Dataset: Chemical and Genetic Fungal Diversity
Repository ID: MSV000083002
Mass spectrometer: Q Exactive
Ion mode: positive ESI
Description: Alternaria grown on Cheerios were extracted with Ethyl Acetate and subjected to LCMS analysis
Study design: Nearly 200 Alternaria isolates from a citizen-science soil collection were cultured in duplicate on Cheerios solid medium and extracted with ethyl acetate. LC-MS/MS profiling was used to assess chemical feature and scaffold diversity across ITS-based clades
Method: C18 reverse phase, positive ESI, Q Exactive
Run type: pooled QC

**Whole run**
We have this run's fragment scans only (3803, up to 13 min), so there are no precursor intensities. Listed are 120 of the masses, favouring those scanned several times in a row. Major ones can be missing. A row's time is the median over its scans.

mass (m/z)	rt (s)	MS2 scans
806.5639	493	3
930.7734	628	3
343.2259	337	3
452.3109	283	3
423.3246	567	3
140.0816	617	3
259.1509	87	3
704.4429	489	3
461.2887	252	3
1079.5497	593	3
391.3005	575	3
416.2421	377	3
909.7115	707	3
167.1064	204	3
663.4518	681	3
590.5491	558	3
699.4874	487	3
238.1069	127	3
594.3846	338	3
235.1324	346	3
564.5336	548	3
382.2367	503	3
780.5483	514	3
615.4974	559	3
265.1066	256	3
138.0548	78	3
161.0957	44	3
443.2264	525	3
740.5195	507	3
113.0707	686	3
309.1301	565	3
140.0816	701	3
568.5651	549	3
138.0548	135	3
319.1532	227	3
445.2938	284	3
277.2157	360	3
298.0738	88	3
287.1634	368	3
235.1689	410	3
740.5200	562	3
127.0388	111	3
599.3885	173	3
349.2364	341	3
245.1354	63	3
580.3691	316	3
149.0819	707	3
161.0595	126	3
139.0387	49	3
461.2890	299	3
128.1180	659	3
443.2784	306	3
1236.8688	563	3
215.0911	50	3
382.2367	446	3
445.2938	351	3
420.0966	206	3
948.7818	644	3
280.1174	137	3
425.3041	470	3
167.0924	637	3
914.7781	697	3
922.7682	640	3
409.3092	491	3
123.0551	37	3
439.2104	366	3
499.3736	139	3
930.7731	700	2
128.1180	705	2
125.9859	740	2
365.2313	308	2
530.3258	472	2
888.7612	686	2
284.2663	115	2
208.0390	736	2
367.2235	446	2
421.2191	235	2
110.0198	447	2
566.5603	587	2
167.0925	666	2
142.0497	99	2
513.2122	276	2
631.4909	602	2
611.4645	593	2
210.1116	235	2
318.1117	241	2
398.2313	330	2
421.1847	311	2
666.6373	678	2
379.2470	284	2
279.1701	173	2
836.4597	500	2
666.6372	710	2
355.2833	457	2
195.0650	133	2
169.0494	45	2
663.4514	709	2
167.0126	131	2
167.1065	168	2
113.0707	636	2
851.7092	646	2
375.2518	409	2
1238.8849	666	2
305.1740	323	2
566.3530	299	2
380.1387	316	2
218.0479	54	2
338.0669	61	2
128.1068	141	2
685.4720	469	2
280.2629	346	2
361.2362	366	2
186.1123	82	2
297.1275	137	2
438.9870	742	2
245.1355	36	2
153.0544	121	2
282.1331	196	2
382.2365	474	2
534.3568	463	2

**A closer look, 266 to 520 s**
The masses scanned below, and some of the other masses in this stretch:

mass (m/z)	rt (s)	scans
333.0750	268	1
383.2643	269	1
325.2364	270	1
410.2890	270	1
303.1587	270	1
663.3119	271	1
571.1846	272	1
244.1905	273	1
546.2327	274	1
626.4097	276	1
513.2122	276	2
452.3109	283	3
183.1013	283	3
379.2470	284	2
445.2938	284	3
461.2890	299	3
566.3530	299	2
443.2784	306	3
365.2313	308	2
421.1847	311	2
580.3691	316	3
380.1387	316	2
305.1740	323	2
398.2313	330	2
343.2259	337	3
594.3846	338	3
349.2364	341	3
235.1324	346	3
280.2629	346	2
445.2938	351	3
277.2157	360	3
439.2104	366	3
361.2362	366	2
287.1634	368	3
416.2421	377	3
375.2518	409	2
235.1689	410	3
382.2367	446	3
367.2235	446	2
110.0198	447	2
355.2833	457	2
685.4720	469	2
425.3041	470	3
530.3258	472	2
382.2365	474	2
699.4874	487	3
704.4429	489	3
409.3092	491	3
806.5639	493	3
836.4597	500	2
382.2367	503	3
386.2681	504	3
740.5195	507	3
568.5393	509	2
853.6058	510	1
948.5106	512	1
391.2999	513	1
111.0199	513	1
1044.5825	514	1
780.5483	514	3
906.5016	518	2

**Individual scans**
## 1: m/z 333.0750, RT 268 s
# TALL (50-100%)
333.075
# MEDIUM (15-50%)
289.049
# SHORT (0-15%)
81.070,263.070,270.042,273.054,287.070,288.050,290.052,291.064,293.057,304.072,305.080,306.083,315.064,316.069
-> Composition C20H13O5+; not identified further.
Annotated peaks:
  333.075: precursor
  315.064: C20H11O4+ (loss of H2O)
  305.080: C19H13O4+ (loss of CO)
  304.072: C19H12O4+•
  291.064: C18H11O4+ (loss of C2H2O)
  287.070: C19H11O3+ (loss of CH2O2)
  263.070: C17H11O3+ (loss of C3H2O2)

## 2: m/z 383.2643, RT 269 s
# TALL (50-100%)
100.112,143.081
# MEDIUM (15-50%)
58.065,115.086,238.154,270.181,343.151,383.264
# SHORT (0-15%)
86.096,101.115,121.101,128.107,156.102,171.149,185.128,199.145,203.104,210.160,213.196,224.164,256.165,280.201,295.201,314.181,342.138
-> Likely formula C19H34N4O4 ([M+H]+, ion C19H35N4O4+). Class: Carboxylic acids and derivatives.
Annotated peaks:
  383.264: precursor
  295.201: C16H27N2O3+ (loss of C3H8N2O)
  280.201: C15H26N3O2+
  270.181: C13H24N3O3+
  256.165: C12H22N3O3+
  238.154: C12H20N3O2+
  213.196: C12H25N2O+
  210.160: C11H20N3O+
  199.145: C10H19N2O2+
  185.128: C9H17N2O2+
  143.081: C6H11N2O2+
  128.107: C7H14NO+
  115.086: C5H11N2O+
  100.112: C6H14N+
  86.096: C5H12N+
  58.065: C3H8N+

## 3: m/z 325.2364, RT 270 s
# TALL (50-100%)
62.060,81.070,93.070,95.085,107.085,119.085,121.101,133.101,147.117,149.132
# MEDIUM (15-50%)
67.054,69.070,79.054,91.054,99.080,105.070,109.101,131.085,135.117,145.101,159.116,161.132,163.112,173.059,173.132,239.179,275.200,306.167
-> Composition C19H33O4+; not identified further.
Annotated peaks:
  275.200: C18H27O2+
  239.179: C18H23+
  173.132: C13H17+
  163.112: C11H15O+
  161.132: C12H17+
  159.116: C12H15+
  149.132: C11H17+
  147.117: C11H15+
  145.101: C11H13+
  135.117: C10H15+
  133.101: C10H13+
  131.085: C10H11+
  121.101: C9H13+
  119.085: C9H11+
  109.101: C8H13+
  107.085: C8H11+
  105.070: C8H9+
  99.080: C6H11O+
  95.085: C7H11+
  93.070: C7H9+
  91.054: C7H7+
  81.070: C6H9+
  79.054: C6H7+
  69.070: C5H9+
  67.054: C5H7+

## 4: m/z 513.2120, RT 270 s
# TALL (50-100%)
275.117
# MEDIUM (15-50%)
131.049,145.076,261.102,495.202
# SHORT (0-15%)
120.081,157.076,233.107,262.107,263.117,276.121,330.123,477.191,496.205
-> Likely formula C29H28N4O5 ([M+H]+, ion C29H29N4O5+). Class: Carboxylic acids and derivatives.
Annotated peaks:
  495.202: C29H27N4O4+ (loss of H2O)
  477.191: C29H25N4O3+ (loss of 2 H2O)
  330.123: C20H16N3O2+
  275.117: C18H15N2O+
  263.117: C17H15N2O+
  261.102: C17H13N2O+
  233.107: C16H13N2+
  145.076: C9H9N2+
  131.049: C9H7O+
  120.081: C8H10N+

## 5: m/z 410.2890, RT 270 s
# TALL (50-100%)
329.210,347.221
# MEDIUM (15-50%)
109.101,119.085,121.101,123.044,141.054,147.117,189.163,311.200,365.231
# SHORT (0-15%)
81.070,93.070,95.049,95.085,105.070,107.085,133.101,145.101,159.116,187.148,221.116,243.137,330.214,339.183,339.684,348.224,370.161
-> Likely formula C23H36O5 ([M+NH4]+, ion C23H40NO5+). Class: Prenol lipids.
Annotated peaks:
  365.231: C21H33O5+ (loss of C2H7N)
  347.221: C21H31O4+
  329.210: C21H29O3+
  311.200: C21H27O2+
  221.116: C13H17O3+
  189.163: C14H21+
  187.148: C14H19+
  159.116: C12H15+
  147.117: C11H15+
  145.101: C11H13+
  141.054: C7H9O3+
  133.101: C10H13+
  123.044: C7H7O2+
  121.101: C9H13+
  119.085: C9H11+
  109.101: C8H13+
  107.085: C8H11+
  105.070: C8H9+
  95.085: C7H11+
  95.049: C6H7O+
  93.070: C7H9+
  81.070: C6H9+

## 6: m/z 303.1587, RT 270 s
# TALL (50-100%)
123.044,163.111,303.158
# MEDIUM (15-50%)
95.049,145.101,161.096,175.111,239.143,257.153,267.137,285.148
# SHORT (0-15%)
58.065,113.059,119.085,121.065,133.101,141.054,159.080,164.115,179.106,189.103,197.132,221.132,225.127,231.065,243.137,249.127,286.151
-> Composition C18H23O4+; not identified further.
Annotated peaks:
  303.158: precursor
  285.148: C18H21O3+ (loss of H2O)
  267.137: C18H19O2+ (loss of 2 H2O)
  257.153: C17H21O2+ (loss of CH2O2)
  249.127: C18H17O+ (loss of 3 H2O)
  243.137: C16H19O2+ (loss of C2H4O2)
  239.143: C17H19O+ (loss of CH2O2 + H2O)
  231.065: C13H11O4+ (loss of C5H12)
  225.127: C16H17O+ (loss of C2H6O3)
  221.132: C17H17+
  197.132: C15H17+
  179.106: C11H15O2+
  175.111: C12H15O+
  163.111: C11H15O+
  161.096: C11H13O+
  159.080: C11H11O+
  145.101: C11H13+
  141.054: C7H9O3+
  133.101: C10H13+
  123.044: C7H7O2+
  121.065: C8H9O+
  119.085: C9H11+
  113.059: C6H9O2+
  95.049: C6H7O+

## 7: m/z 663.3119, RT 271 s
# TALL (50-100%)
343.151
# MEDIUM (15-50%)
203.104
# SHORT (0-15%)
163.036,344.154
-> Composition C36H48NaO10+; not identified further.
Annotated peaks:
  343.151: C18H24NaO5+
  203.104: C11H16NaO2+
  163.036: C7H8NaO3+

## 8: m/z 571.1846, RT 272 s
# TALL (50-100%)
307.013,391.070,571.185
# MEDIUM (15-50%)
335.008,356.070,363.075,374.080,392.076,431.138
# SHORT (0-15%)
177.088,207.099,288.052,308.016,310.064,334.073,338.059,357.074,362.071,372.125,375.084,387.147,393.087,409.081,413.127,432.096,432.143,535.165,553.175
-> Ion C25H25F2N8O6+; neutral C25H24F2N8O6, RDBE 17; structure open.
Annotated peaks:
  571.185: precursor
  553.175: C25H23F2N8O5+ (loss of H2O)
  535.165: C25H21F2N8O4+ (loss of 2 H2O)
  338.059: C15H6F2N7O+
  207.099: C8H11N6O+
  177.088: C7H9N6+

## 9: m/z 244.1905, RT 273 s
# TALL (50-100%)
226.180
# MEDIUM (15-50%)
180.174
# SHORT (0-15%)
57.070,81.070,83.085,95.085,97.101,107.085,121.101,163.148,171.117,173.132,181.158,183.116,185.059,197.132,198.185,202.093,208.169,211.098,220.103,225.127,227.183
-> Likely formula C13H25NO3 ([M+H]+, ion C13H26NO3+). Class: Fatty Acyls.
Annotated peaks:
  226.180: C13H24NO2+ (loss of H2O)
  198.185: C12H24NO+ (loss of CH2O2)
  181.158: C12H21O+ (loss of CH5NO2)
  180.174: C12H22N+ (loss of CH2O2 + H2O)
  173.132: C13H17+
  163.148: C12H19+
  121.101: C9H13+
  107.085: C8H11+
  97.101: C7H13+
  95.085: C7H11+
  83.085: C6H11+
  81.070: C6H9+
Candidates for C13H25NO3 [M+H]+, with the chance of each:
  13-amino-13-oxotridecanoic acid, NC(=O)CCCCCCCCCCCC(=O)O (in silico): 0.21
  something else: 0.79

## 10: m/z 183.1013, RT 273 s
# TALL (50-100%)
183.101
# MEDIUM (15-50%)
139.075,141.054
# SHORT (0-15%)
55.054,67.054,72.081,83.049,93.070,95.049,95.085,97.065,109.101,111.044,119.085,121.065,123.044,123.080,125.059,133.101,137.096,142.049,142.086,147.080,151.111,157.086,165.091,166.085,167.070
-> Composition C10H15O3+; not identified further.
Annotated peaks:
  183.101: precursor
  167.070: C9H11O3+ (loss of CH4)
  165.091: C10H13O2+ (loss of H2O)
  157.086: C8H13O3+ (loss of C2H2)
  147.080: C10H11O+ (loss of 2 H2O)
  141.054: C7H9O3+ (loss of C3H6)
  139.075: C8H11O2+ (loss of C2H4O)
  137.096: C9H13O+ (loss of CH2O2)
  125.059: C7H9O2+ (loss of C3H6O)
  123.080: C8H11O+ (loss of C2H4O2)
  123.044: C7H7O2+ (loss of C3H8O)
  121.065: C8H9O+ (loss of C2H6O2)
  119.085: C9H11+ (loss of CH2O2 + H2O)
  111.044: C6H7O2+ (loss of C4H8O)
  109.101: C8H13+ (loss of C2H2O3)
  97.065: C6H9O+ (loss of C4H6O2)
  95.085: C7H11+ (loss of C3H4O3)
  95.049: C6H7O+ (loss of C4H8O2)
  93.070: C7H9+ (loss of C3H6O3)
  83.049: C5H7O+
  67.054: C5H7+
  55.054: C4H7+

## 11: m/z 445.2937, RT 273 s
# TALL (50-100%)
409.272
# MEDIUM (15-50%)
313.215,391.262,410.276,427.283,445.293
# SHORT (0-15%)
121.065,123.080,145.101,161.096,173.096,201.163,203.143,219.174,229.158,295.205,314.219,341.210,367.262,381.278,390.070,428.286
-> Composition C27H41O5+; not identified further.
Annotated peaks:
  445.293: precursor
  427.283: C27H39O4+ (loss of H2O)
  409.272: C27H37O3+ (loss of 2 H2O)
  391.262: C27H35O2+ (loss of 3 H2O)
  341.210: C22H29O3+
  313.215: C21H29O2+
  295.205: C21H27O+
  219.174: C15H23O+
  203.143: C14H19O+
  201.163: C15H21+
  123.080: C8H11O+
  121.065: C8H9O+

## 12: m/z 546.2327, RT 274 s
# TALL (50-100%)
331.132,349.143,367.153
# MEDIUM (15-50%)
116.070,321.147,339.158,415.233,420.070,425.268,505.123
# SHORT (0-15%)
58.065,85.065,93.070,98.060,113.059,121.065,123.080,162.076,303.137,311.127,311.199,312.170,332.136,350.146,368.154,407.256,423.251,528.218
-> Composition C28H36NO10+; not identified further.
Annotated peaks:
  415.233: C24H33NO5+•
  367.153: C22H23O5+
  349.143: C22H21O4+
  339.158: C21H23O4+
  321.147: C21H21O3+
  311.199: C21H27O2+
  311.127: C19H19O4+
  303.137: C21H19O2+
  162.076: C6H12NO4+
  123.080: C8H11O+
  121.065: C8H9O+
  116.070: C5H10NO2+
  113.059: C6H9O2+
  98.060: C5H8NO+
  93.070: C7H9+
  85.065: C5H9O+
  58.065: C3H8N+

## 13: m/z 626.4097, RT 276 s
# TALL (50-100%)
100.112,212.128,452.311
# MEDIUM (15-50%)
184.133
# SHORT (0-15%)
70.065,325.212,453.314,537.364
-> Likely formula C31H55N5O8 ([M+H]+, ion C31H56N5O8+).
Annotated peaks:
  537.364: C28H49N4O6+ (loss of C3H7NO2)
  452.311: C24H42N3O5+
  325.212: C17H29N2O4+
  212.128: C11H18NO3+
  184.133: C10H18NO2+
  100.112: C6H14N+
  70.065: C4H8N+

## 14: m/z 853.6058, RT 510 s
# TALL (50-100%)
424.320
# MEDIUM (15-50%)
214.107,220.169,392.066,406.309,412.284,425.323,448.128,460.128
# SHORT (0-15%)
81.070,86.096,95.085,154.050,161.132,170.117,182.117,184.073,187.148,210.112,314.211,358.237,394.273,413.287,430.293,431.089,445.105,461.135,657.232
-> Small ions: 170.117 C9H16NO2+, 154.050 C7H8NO3+, 81.070 C6H9+.

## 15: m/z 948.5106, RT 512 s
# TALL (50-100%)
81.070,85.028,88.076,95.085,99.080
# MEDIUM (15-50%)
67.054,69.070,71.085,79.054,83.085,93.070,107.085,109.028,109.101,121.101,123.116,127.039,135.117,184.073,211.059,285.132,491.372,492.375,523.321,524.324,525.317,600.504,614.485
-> Small ions: 135.117 C10H15+, 127.039 C6H7O3+, 123.116 C9H15+, 121.101 C9H13+, 109.101 C8H13+, 109.028 C6H5O2+, 107.085 C8H11+, 99.080 C6H11O+, 95.085 C7H11+, 93.070 C7H9+, 88.076 C4H10NO+, 85.028 C4H5O2+, 83.085 C6H11+, 81.070 C6H9+, 79.054 C6H7+, 71.085 C5H11+, 69.070 C5H9+, 67.054 C5H7+.

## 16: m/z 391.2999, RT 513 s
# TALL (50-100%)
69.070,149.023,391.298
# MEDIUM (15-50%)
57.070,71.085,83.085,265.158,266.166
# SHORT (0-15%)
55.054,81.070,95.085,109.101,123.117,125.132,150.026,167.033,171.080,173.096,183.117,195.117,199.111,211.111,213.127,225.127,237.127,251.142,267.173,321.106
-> Small ions: 125.132 C9H17+, 123.117 C9H15+, 109.101 C8H13+, 95.085 C7H11+, 83.085 C6H11+, 81.070 C6H9+, 71.085 C5H11+, 69.070 C5H9+, 57.070 C4H9+, 55.054 C4H7+.

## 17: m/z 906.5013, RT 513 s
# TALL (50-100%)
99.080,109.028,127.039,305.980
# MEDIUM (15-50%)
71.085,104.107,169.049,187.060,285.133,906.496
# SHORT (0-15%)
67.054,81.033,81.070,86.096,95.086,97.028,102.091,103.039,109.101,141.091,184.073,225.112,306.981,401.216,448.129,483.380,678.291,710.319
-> Tentative composition C44H76NO18+. A better scan would help confirm this.
Annotated peaks:
  906.496: precursor
  448.129: C14H26NO15+
  401.216: C20H33O8+
  285.133: C14H21O6+
  225.112: C12H17O4+
  187.060: C8H11O5+
  169.049: C8H9O4+
  141.091: C8H13O2+
  127.039: C6H7O3+
  109.101: C8H13+
  109.028: C6H5O2+
  103.039: C4H7O3+
  99.080: C6H11O+
  97.028: C5H5O2+
  95.086: C7H11+
  81.070: C6H9+
  81.033: C5H5O+
  71.085: C5H11+
  67.054: C5H7+

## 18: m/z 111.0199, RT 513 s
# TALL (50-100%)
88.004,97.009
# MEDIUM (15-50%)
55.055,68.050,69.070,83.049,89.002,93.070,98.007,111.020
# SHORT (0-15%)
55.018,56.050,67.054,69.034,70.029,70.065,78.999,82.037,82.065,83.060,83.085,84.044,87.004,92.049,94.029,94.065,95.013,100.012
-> Small ions: 55.018 C3H3O+.

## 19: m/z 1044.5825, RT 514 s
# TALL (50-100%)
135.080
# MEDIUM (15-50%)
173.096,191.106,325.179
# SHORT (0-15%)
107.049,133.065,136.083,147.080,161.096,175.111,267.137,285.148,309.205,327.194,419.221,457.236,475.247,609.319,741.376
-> Likely formula C63H78O12 ([M+NH4]+, ion C63H82NO12+).
Annotated peaks:
  741.376: C48H53O7+
  609.319: C39H45O6+
  457.236: C30H33O4+
  325.179: C21H25O3+
  309.205: C18H29O4+
  191.106: C12H15O2+
  173.096: C12H13O+
  135.080: C9H11O+
  133.065: C9H9O+
  107.049: C7H7O+

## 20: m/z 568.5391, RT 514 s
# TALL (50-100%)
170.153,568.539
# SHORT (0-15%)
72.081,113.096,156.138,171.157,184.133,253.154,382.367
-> Candidate ion formulas, none certain: C34H70N3O3+, score 0.81. The first would be C34H69N3O3 as [M+H]+. Under C34H70N3O3+: fragment formulas: 382.367 C24H48NO2+, 170.153 C10H20NO+, 156.138 C9H18NO+, 113.096 C7H13O+, 72.081 C4H10N+.

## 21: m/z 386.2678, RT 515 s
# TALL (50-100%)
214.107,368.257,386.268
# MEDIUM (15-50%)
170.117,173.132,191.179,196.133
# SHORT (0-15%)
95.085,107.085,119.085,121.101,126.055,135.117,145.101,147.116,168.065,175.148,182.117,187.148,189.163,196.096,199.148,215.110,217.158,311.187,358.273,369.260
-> Likely formula C24H35NO3 ([M+H]+, ion C24H36NO3+).
Annotated peaks:
  386.268: precursor
  368.257: C24H34NO2+ (loss of H2O)
  358.273: C23H36NO2+ (loss of CO)
  217.158: C15H21O+
  199.148: C15H19+
  196.133: C11H18NO2+
  196.096: C10H14NO3+
  191.179: C14H23+
  189.163: C14H21+
  187.148: C14H19+
  182.117: C10H16NO2+
  175.148: C13H19+
  173.132: C13H17+
  170.117: C9H16NO2+
  168.065: C8H10NO3+
  147.116: C11H15+
  126.055: C6H8NO2+
  119.085: C9H11+
  95.085: C7H11+

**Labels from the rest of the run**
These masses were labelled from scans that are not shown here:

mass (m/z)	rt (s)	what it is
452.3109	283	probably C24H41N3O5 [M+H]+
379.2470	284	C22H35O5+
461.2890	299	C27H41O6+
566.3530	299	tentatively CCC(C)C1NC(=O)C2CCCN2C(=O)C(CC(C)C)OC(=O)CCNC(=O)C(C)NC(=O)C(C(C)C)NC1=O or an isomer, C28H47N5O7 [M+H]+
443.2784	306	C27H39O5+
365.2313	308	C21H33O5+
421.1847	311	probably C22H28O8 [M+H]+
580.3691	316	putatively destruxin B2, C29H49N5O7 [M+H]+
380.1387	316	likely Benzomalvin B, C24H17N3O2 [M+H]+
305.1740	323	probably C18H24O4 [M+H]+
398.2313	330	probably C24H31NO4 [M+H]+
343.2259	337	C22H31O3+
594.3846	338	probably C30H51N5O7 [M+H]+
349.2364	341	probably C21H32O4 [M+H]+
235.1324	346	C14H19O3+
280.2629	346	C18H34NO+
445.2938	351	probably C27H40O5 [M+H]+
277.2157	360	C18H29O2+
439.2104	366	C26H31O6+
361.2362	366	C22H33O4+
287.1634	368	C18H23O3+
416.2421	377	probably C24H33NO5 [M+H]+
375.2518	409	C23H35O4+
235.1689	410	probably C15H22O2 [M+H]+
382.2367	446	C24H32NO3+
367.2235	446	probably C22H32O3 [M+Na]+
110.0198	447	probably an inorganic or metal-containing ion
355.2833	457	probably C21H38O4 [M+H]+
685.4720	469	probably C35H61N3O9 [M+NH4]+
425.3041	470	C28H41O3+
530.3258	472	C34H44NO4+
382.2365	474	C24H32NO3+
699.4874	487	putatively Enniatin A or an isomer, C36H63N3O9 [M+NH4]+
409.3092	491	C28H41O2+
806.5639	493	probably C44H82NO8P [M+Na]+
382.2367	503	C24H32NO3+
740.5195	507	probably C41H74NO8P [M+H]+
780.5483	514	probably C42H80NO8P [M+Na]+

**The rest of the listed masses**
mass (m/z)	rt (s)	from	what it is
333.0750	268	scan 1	C20H13O5+
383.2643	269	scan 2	probably C19H34N4O4 [M+H]+
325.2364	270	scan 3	C19H33O4+
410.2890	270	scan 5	probably C23H36O5 [M+NH4]+
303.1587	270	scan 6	C18H23O4+
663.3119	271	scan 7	C36H48NaO10+
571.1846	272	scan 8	C25H25F2N8O6+
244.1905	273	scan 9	probably C13H25NO3 [M+H]+
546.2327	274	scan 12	C28H36NO10+
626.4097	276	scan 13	probably C31H55N5O8 [M+H]+
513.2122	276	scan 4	probably C29H28N4O5 [M+H]+
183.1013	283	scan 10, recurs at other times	C10H15O3+ (perhaps background, or a peak's tail)
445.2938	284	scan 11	C27H41O5+
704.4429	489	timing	probably [M+Na]+ of the molecule that gives 699.4874 (putatively Enniatin A or an isomer)
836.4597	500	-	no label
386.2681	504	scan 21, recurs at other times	probably C24H35NO3 [M+H]+ (perhaps background, or a peak's tail)
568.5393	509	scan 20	no label
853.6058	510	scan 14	no label
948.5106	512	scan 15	no label
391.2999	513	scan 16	no label
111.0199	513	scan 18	no label
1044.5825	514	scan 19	probably C63H78O12 [M+NH4]+
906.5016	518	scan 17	tentatively C44H76NO18+

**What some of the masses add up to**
- At 487 s, 2 masses probably come from one molecule, putatively Enniatin A or an isomer (C36H63N3O9): 699.4874 [M+NH4]+ and 704.4429 [M+Na]+.